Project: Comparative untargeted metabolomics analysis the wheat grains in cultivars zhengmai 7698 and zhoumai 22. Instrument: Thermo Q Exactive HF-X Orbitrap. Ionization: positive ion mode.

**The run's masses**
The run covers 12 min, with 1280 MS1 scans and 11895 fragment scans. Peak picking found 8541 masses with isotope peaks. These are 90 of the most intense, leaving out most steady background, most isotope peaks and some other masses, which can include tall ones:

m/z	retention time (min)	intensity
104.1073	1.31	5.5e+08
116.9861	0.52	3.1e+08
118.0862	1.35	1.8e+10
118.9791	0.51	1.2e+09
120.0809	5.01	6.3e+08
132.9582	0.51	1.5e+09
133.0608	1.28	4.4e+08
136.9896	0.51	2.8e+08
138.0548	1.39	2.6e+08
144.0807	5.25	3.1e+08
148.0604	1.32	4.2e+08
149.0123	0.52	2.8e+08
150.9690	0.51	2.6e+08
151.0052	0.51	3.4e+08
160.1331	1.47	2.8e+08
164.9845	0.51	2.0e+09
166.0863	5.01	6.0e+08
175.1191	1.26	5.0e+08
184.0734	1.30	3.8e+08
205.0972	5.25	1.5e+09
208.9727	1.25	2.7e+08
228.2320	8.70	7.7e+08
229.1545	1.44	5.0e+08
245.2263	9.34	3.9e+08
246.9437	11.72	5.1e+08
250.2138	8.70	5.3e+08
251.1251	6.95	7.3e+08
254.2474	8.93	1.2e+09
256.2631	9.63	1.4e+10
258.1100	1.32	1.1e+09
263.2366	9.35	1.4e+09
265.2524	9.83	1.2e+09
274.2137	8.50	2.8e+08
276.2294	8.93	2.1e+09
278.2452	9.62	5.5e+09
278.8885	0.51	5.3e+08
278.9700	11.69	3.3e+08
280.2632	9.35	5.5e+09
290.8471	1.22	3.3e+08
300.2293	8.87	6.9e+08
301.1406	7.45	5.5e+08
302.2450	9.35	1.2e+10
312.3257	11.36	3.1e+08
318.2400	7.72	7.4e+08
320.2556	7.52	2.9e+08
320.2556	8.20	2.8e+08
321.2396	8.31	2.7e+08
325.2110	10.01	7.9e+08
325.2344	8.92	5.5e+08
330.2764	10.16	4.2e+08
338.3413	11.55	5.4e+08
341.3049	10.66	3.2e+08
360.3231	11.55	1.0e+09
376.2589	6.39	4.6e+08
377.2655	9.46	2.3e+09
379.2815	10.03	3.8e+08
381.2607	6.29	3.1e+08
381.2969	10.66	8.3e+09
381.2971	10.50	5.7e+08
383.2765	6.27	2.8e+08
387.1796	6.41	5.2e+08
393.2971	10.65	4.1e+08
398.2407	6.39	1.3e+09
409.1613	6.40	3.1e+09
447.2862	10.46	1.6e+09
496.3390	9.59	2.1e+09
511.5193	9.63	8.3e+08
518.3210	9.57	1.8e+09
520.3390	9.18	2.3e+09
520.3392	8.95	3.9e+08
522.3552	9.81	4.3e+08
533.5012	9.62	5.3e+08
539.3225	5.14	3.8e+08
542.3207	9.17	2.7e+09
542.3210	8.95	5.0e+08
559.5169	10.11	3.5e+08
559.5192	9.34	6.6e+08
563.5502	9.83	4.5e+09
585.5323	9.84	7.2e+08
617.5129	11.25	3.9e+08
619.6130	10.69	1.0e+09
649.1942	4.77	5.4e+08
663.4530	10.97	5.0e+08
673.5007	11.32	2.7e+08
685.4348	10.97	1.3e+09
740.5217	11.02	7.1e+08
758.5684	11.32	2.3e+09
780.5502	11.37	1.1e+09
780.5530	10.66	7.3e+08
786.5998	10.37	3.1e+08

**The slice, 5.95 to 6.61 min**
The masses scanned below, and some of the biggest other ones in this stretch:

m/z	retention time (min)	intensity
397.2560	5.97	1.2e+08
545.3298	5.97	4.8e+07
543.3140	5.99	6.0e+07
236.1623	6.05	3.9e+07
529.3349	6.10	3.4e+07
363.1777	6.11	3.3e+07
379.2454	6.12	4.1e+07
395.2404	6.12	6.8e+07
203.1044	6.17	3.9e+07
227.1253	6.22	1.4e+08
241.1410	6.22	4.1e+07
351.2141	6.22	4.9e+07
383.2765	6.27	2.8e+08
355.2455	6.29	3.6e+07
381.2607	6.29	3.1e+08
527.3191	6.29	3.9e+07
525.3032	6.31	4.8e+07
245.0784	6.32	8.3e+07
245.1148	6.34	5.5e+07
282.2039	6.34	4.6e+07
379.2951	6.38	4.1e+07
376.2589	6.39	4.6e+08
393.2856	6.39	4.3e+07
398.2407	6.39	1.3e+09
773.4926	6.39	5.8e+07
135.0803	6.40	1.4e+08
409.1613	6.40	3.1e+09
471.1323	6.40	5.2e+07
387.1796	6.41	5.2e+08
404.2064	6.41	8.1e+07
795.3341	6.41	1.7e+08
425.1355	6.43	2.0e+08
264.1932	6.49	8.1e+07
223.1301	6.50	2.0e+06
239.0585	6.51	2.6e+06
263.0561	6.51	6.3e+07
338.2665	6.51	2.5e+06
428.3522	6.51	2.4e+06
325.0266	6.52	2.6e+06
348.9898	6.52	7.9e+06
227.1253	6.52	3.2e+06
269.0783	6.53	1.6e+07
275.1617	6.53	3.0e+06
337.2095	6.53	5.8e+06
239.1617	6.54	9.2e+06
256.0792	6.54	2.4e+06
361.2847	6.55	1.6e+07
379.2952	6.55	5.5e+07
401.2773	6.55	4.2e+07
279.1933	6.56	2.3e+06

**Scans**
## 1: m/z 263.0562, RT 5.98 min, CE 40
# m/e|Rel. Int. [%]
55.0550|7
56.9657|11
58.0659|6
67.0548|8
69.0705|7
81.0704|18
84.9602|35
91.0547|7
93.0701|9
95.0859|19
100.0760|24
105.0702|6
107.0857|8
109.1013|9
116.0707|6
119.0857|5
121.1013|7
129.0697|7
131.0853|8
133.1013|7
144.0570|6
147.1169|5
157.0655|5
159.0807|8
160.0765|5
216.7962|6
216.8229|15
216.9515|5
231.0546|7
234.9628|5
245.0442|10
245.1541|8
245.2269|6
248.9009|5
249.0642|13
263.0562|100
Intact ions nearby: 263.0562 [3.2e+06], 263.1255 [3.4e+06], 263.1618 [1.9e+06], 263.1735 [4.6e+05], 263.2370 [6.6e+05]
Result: Fragments with one fitting formula: 131.0853 C10H11+, 129.0697 C10H9+, 119.0857 C9H11+, 116.0707 C5H10NO2+, 107.0857 C8H11+, 105.0702 C8H9+, 100.0760 C5H10NO+, 93.0701 C7H9+, 91.0547 C7H7+, 67.0548 C5H7+, 58.0659 C3H8N+, 55.0550 C4H7+. Commonly read as 91.0547 (benzyl or tropylium), though other structures fit. The spectrum may be mixed.

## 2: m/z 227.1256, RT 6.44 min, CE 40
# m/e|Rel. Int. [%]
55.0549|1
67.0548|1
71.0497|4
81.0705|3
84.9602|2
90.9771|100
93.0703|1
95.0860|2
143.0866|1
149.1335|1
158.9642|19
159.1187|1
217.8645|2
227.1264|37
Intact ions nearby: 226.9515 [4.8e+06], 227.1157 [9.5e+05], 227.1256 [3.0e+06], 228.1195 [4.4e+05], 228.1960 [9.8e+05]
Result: Best ion formula, uncertain: C10H20NaO4+. This spectrum alone may not be enough to confirm it. Some main peaks are unassigned, so the spectrum may be mixed. The spectrum may be mixed.

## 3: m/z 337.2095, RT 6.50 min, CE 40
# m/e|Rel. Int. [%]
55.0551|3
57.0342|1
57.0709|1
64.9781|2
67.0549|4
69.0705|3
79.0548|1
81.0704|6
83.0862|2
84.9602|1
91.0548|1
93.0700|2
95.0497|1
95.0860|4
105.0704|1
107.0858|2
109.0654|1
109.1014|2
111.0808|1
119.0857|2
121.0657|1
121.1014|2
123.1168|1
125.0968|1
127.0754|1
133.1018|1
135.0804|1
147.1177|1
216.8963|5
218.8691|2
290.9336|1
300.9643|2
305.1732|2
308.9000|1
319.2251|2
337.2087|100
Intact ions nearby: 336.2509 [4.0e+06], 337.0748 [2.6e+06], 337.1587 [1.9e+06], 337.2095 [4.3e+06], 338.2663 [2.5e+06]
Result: Fragments with one fitting formula: 133.1018 C10H13+, 125.0968 C8H13O+, 123.1168 C9H15+, 121.1014 C9H13+, 121.0657 C8H9O+, 119.0857 C9H11+, 111.0808 C7H11O+, 109.1014 C8H13+, 109.0654 C7H9O+, 107.0858 C8H11+, 105.0704 C8H9+, 95.0860 C7H11+, 95.0497 C6H7O+, 93.0700 C7H9+, 91.0548 C7H7+, 83.0862 C6H11+, 81.0704 C6H9+, 79.0548 C6H7+, 69.0705 C5H9+, 67.0549 C5H7+, 57.0342 C3H5O+, 55.0551 C4H7+. Commonly read as 91.0548 (benzyl or tropylium), though other structures fit. The spectrum may be mixed.

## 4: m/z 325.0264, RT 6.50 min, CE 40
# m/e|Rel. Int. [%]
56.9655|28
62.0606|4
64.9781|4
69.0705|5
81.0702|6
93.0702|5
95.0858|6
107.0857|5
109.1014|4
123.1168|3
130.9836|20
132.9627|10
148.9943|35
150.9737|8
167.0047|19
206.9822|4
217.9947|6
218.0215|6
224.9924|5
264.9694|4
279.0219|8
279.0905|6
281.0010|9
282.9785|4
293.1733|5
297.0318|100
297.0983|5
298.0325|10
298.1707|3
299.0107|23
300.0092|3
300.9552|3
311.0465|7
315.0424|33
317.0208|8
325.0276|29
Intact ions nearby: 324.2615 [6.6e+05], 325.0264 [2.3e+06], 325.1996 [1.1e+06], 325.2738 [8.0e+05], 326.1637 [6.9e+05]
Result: Likely calcium adduct ion: CaC9H17O8S+. Estimated probability 0.63. The spectrum may be mixed.

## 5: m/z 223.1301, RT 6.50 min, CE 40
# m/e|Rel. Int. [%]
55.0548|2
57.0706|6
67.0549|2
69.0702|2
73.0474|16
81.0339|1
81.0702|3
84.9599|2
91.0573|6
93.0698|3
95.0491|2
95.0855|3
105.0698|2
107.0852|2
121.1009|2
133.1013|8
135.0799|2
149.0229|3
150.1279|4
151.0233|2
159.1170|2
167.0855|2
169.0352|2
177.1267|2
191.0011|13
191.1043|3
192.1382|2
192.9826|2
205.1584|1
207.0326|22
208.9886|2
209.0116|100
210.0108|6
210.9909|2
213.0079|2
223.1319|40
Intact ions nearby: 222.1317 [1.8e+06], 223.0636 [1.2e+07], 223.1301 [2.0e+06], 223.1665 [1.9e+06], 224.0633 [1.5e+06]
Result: Best ion formula, uncertain: C11H20NaO3+. Another ion of the same compound would help confirm this. The spectrum may be mixed.

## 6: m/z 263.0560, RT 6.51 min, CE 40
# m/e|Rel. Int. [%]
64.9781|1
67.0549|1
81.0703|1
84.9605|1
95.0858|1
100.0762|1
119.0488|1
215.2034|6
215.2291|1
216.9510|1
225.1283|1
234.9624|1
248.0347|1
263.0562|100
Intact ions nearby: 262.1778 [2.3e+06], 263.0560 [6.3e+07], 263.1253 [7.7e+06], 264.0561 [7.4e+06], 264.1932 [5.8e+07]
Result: Fragments with one fitting formula: 100.0762 C5H10NO+, 67.0549 C5H7+.

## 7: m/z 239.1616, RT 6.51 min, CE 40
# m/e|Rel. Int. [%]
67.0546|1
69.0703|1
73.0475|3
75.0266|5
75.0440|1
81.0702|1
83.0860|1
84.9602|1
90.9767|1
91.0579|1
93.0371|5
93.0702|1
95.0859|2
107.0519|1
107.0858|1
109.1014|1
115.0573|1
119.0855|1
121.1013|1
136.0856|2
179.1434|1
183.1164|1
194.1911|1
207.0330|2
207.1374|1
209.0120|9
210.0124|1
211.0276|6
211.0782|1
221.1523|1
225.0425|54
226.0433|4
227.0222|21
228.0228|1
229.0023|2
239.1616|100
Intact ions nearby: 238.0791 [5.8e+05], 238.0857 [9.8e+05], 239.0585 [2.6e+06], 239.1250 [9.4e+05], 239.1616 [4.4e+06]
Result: Reads as siloxane background ion. Estimated probability 0.95. The spectrum may be mixed.

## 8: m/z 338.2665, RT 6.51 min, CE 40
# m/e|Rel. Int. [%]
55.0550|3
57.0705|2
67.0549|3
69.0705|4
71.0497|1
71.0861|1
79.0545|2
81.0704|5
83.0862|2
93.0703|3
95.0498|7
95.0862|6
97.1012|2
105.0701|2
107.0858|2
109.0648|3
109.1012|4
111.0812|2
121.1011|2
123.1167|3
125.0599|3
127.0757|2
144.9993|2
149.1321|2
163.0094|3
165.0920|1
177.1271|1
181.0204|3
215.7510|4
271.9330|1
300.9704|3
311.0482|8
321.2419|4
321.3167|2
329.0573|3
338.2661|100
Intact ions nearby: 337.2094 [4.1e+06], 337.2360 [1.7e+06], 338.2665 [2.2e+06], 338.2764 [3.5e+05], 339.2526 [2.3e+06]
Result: Composition C18H37NNaO3+; not identified further. Another ion of the same compound would help confirm this. Estimated probability 0.95. The spectrum may be mixed.
Fragment ions: 338.2661 C18H37NNaO3+ (precursor); 321.2419 C18H34NaO3+ (NH3 lost); 177.1271 C12H17O+; 149.1321 C11H17+; 127.0757 C7H11O2+; 125.0599 C7H9O2+; 123.1167 C9H15+; 121.1011 C9H13+; 111.0812 C7H11O+; 109.1012 C8H13+; 109.0648 C7H9O+; 107.0858 C8H11+; 105.0701 C8H9+; 97.1012 C7H13+; 95.0862 C7H11+; 95.0498 C6H7O+; 93.0703 C7H9+; 83.0862 C6H11+; 81.0704 C6H9+; 79.0545 C6H7+; 71.0861 C5H11+; 71.0497 C4H7O+; 69.0705 C5H9+; 67.0549 C5H7+; 57.0705 C4H9+; 55.0550 C4H7+

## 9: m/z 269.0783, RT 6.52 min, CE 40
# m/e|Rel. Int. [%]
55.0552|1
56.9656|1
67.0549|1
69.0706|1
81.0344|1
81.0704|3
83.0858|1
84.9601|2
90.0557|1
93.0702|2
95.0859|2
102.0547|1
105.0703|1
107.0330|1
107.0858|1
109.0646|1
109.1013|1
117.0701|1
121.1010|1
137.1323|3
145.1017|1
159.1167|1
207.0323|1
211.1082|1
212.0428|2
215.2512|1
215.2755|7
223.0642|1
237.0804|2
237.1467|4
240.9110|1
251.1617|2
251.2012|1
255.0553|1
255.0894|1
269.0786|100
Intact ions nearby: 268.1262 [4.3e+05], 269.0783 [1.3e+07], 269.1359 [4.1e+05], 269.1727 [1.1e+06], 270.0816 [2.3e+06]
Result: Fragments with one fitting formula: 145.1017 C11H13+, 117.0701 C9H9+, 109.1013 C8H13+, 107.0858 C8H11+, 105.0703 C8H9+, 102.0547 C4H8NO2+, 95.0859 C7H11+, 93.0702 C7H9+, 90.0557 C3H8NO2+, 83.0858 C6H11+, 81.0704 C6H9+, 81.0344 C5H5O+, 69.0706 C5H9+, 67.0549 C5H7+.

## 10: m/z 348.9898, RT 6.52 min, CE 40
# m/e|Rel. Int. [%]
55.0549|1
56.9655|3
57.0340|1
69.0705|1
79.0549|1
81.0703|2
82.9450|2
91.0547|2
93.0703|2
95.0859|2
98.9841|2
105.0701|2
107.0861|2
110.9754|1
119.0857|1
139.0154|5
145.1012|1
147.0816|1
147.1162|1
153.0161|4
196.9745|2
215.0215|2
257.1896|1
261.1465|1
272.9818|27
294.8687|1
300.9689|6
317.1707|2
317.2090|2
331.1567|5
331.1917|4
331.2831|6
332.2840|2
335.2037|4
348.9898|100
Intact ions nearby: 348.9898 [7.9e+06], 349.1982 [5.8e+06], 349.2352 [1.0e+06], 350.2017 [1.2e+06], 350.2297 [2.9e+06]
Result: [M+Na]+ of C9H18Cl3O4P; probably Tris(1-chloro-2-propyl)phosphate, CC(CCl)OP(=O)(OC(C)CCl)OC(C)CCl or a near isomer. Estimated probability 0.76. Class: Organic phosphoric acids and derivatives.
Fragment ions: 348.9898 C9H18Cl3NaO4P+ (precursor); 119.0857 C9H11+; 107.0861 C8H11+; 105.0701 C8H9+; 95.0859 C7H11+; 93.0703 C7H9+; 91.0547 C7H7+; 81.0703 C6H9+; 79.0549 C6H7+; 69.0705 C5H9+; 55.0549 C4H7+
Structure candidates for C9H18Cl3O4P [M+Na]+, most likely first: Tris(1-chloro-2-propyl)phosphate, CC(CCl)OP(=O)(OC(C)CCl)OC(C)CCl, p=0.13; Tris(3-chloropropyl) phosphate, O=P(OCCCCl)(OCCCCl)OCCCCl, p=0.09; not listed, p=0.78

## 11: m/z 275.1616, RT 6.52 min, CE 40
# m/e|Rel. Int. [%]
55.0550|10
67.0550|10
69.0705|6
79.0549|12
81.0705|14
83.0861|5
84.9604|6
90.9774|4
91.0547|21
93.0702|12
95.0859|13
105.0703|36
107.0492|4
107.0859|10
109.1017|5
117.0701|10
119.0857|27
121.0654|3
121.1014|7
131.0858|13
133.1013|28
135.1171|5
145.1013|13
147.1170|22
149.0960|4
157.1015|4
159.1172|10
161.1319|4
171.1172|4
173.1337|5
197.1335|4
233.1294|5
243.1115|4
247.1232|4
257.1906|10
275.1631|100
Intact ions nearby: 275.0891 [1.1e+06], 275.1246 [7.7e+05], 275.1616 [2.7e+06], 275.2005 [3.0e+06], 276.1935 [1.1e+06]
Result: Best ion formula, uncertain: C15H24NaO3+. This scan alone may not settle the call. Estimated probability 0.76. The spectrum may be mixed.
Fragment ions: 275.1631 C15H24NaO3+ (precursor); 197.1335 C15H17+; 173.1337 C13H17+; 171.1172 C13H15+; 161.1319 C12H17+; 159.1172 C12H15+; 157.1015 C12H13+; 149.0960 C10H13O+; 147.1170 C11H15+; 145.1013 C11H13+; 135.1171 C10H15+; 133.1013 C10H13+; 131.0858 C10H11+; 121.1014 C9H13+; 121.0654 C8H9O+; 119.0857 C9H11+; 117.0701 C9H9+; 109.1017 C8H13+; 107.0859 C8H11+; 107.0492 C7H7O+; 105.0703 C8H9+; 95.0859 C7H11+; 93.0702 C7H9+; 91.0547 C7H7+; 83.0861 C6H11+; 81.0705 C6H9+; 79.0549 C6H7+; 69.0705 C5H9+; 67.0550 C5H7+; 55.0550 C4H7+

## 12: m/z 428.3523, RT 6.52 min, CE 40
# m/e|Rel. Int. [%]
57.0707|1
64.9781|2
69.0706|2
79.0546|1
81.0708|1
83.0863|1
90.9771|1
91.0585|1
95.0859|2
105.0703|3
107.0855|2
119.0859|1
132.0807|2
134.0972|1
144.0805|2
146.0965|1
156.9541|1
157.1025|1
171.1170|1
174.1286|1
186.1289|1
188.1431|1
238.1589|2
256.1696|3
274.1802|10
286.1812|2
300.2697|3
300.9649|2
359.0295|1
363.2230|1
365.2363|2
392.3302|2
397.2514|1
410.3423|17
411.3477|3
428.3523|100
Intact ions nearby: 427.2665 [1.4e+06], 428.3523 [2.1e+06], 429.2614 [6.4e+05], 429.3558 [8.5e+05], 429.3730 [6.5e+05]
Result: Best ion formula, uncertain: C28H46NO2+. Estimated probability 0.81.
Fragment ions: 428.3523 C28H46NO2+ (precursor); 410.3423 C28H44NO+ (H2O lost); 392.3302 C28H42N+ (2 H2O lost); 300.2697 C21H34N+; 286.1812 C18H24NO2+; 274.1802 C17H24NO2+; 256.1696 C17H22NO+; 188.1431 C13H18N+; 186.1289 C13H16N+; 174.1286 C12H16N+; 171.1170 C13H15+; 157.1025 C12H13+; 146.0965 C10H12N+; 144.0805 C10H10N+; 134.0972 C9H12N+; 132.0807 C9H10N+; 119.0859 C9H11+; 107.0855 C8H11+; 105.0703 C8H9+; 95.0859 C7H11+; 83.0863 C6H11+; 81.0708 C6H9+; 79.0546 C6H7+; 69.0706 C5H9+; 57.0707 C4H9+

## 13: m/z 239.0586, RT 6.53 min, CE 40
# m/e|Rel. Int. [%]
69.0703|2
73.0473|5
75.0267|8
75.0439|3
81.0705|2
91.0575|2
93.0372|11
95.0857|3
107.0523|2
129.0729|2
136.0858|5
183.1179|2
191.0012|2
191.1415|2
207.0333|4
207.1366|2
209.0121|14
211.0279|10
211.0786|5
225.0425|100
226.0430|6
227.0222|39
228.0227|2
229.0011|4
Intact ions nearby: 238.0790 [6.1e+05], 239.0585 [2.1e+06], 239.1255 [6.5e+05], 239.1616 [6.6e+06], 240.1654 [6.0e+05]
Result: Reads as siloxane background ion. Estimated probability 0.95. The spectrum may be mixed.

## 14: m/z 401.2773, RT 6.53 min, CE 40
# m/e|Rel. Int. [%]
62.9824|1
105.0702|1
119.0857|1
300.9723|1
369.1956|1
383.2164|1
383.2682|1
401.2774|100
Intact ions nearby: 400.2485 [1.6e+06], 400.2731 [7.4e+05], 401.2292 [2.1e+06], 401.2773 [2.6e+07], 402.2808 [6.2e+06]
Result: Ion C22H38N2NaO3+, likely [M+Na]+ of C22H38N2O3; structure open.

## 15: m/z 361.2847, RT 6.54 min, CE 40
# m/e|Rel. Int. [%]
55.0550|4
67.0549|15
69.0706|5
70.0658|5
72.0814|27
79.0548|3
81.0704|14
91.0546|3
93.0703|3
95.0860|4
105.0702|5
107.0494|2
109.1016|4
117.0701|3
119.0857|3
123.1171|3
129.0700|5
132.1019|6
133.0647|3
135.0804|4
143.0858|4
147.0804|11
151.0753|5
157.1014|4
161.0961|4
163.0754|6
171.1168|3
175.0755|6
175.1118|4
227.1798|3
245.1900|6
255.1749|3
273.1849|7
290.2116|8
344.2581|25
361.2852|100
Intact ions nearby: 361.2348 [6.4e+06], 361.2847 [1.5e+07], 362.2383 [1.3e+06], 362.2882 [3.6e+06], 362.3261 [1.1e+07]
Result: Composition C22H37N2O2+; not identified further. Estimated probability 0.99.
Fragment ions: 361.2852 C22H37N2O2+ (precursor); 344.2581 C22H34NO2+ (NH3 lost); 290.2116 C18H28NO2+ (C4H9N lost); 273.1849 C18H25O2+ (C4H12N2 lost); 245.1900 C17H25O+; 227.1798 C17H23+; 175.1118 C12H15O+; 175.0755 C11H11O2+; 171.1168 C13H15+; 163.0754 C10H11O2+; 161.0961 C11H13O+; 157.1014 C12H13+; 151.0753 C9H11O2+; 147.0804 C10H11O+; 143.0858 C11H11+; 135.0804 C9H11O+; 133.0647 C9H9O+; 132.1019 C6H14NO2+; 129.0700 C10H9+; 123.1171 C9H15+; 119.0857 C9H11+; 117.0701 C9H9+; 109.1016 C8H13+; 107.0494 C7H7O+; 105.0702 C8H9+; 95.0860 C7H11+; 93.0703 C7H9+; 91.0546 C7H7+; 81.0704 C6H9+; 79.0548 C6H7+; 72.0814 C4H10N+; 70.0658 C4H8N+; 69.0706 C5H9+; 67.0549 C5H7+; 55.0550 C4H7+

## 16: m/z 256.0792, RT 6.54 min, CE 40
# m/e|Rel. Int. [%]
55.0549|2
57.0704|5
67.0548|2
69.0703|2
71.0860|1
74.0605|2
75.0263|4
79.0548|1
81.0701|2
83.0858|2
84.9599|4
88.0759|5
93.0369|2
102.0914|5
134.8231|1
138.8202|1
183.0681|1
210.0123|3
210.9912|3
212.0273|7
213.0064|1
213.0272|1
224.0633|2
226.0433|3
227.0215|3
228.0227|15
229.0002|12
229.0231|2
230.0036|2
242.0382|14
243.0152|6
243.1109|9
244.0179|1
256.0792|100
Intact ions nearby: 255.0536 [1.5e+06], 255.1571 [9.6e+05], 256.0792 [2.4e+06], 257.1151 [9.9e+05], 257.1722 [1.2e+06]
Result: Fragments with one fitting formula: 88.0759 C4H10NO+, 79.0548 C6H7+, 74.0605 C3H8NO+, 71.0860 C5H11+, 69.0703 C5H9+, 67.0548 C5H7+, 57.0704 C4H9+, 55.0549 C4H7+.

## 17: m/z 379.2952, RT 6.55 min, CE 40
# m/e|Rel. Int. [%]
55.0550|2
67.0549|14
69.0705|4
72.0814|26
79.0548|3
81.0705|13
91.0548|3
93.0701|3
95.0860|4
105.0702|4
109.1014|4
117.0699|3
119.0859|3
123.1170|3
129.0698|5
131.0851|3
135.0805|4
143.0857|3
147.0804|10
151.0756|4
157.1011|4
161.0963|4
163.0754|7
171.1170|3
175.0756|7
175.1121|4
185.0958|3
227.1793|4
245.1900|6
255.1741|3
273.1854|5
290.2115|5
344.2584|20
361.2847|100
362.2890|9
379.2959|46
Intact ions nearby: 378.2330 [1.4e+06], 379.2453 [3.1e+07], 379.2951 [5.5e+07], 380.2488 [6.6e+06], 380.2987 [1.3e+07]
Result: Elutes with scan 14, and together they fit one molecule, C22H38N2O3, as [M+Na]+ there and [M+H]+ here. That would make the ion C22H39N2O3+.
Fragment ions: 379.2959 C22H39N2O3+ (precursor); 361.2847 C22H37N2O2+ (H2O lost); 344.2584 C22H34NO2+ (H2O + NH3 lost); 290.2115 C18H28NO2+ (C4H11NO lost); 245.1900 C17H25O+; 175.0756 C11H11O2+; 163.0754 C10H11O2+; 161.0963 C11H13O+; 157.1011 C12H13+; 151.0756 C9H11O2+; 147.0804 C10H11O+; 129.0698 C10H9+; 81.0705 C6H9+; 72.0814 C4H10N+; 67.0549 C5H7+

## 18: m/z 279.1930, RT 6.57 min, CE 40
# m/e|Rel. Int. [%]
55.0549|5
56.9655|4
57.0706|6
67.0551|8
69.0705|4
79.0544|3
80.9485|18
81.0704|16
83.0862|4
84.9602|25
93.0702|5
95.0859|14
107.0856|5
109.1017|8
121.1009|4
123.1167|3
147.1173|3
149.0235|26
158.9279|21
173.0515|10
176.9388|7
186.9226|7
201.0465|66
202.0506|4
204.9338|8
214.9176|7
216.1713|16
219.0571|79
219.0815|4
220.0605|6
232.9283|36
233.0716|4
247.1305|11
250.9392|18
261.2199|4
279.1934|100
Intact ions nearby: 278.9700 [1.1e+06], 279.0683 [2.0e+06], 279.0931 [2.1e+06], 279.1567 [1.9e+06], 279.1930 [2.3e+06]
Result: Best ion formula, uncertain: C15H28NaO3+. Another ion of the same compound would help confirm this. The spectrum may be mixed.

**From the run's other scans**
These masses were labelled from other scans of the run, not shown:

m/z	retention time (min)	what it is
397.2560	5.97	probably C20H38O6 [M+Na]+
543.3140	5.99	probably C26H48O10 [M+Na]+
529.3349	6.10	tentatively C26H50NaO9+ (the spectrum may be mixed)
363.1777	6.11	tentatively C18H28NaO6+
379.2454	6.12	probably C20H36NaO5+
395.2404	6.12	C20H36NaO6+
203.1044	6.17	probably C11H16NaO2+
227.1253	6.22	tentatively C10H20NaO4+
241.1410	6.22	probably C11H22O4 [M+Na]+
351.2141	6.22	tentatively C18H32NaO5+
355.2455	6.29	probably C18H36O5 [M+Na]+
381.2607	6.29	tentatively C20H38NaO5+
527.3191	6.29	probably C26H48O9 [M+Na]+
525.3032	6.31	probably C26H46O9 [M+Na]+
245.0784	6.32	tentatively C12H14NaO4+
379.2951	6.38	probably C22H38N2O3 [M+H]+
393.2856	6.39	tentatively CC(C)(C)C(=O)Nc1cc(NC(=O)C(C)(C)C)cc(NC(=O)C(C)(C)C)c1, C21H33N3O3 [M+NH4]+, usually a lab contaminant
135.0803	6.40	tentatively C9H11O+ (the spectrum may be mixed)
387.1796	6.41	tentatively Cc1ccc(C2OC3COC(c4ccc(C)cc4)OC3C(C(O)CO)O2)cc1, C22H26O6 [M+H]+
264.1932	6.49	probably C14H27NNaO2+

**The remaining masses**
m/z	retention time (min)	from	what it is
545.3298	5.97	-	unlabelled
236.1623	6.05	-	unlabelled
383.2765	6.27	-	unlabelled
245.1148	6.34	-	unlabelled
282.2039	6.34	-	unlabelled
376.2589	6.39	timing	probably [M+H]+ of the molecule that gives 393.2856 (C21H33N3O3), usually a lab contaminant
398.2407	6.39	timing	probably [M+Na]+ of the molecule that gives 393.2856 (C21H33N3O3), usually a lab contaminant
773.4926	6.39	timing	probably [2M+Na]+ of the molecule that gives 393.2856 (C21H33N3O3), usually a lab contaminant
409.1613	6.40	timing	probably [M+Na]+ of the molecule that gives 387.1796 (C22H26O6)
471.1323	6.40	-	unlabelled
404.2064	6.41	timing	probably [M+NH4]+ of the molecule that gives 387.1796 (C22H26O6)
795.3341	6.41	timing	probably [2M+Na]+ of the molecule that gives 387.1796 (C22H26O6)
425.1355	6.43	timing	probably [M+K]+ of the molecule that gives 387.1796 (C22H26O6)
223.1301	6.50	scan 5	tentatively C11H20NaO3+ (the spectrum may be mixed)
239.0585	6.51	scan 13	probably a siloxane background ion
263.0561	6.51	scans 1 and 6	unlabelled
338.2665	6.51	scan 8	probably C18H37NNaO3+ (the spectrum may be mixed)
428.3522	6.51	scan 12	tentatively C28H46NO2+
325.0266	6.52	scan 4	probably a calcium adduct ion
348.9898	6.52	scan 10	likely Tris(1-chloro-2-propyl)phosphate or an isomer, C9H18Cl3O4P [M+Na]+, usually a lab contaminant
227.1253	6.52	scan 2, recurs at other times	tentatively C10H20NaO4+ (the spectrum may be mixed) (perhaps background, or a peak's tail)
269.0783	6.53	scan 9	unlabelled
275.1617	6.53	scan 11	tentatively C15H24NaO3+ (the spectrum may be mixed)
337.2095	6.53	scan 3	unlabelled
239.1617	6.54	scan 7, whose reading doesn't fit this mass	unlabelled
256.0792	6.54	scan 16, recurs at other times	unlabelled (perhaps background, or a peak's tail)
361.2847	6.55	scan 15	C22H37N2O2+
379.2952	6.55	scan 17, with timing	probably [M+H]+ of the molecule that gives 401.2773 (C22H38N2O3)
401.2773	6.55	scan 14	probably C22H38N2O3 [M+Na]+
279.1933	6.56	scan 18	tentatively C15H28NaO3+ (the spectrum may be mixed)

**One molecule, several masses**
- At 6.39 min, 4 masses probably come from one molecule, tentatively CC(C)(C)C(=O)Nc1cc(NC(=O)C(C)(C)C)cc(NC(=O)C(C)(C)C)c1 (C21H33N3O3), usually a lab contaminant: 393.2856 [M+NH4]+, 376.2589 [M+H]+, 398.2407 [M+Na]+ and 773.4926 [2M+Na]+.
- At 6.41 min, 5 masses probably come from one molecule, tentatively Cc1ccc(C2OC3COC(c4ccc(C)cc4)OC3C(C(O)CO)O2)cc1 (C22H26O6): 387.1796 [M+H]+, 409.1613 [M+Na]+, 404.2064 [M+NH4]+, 425.1355 [M+K]+ and 795.3341 [2M+Na]+.
- At 6.55 min, 2 masses probably come from one molecule, C22H38N2O3: 401.2773 [M+Na]+ and 379.2952 [M+H]+.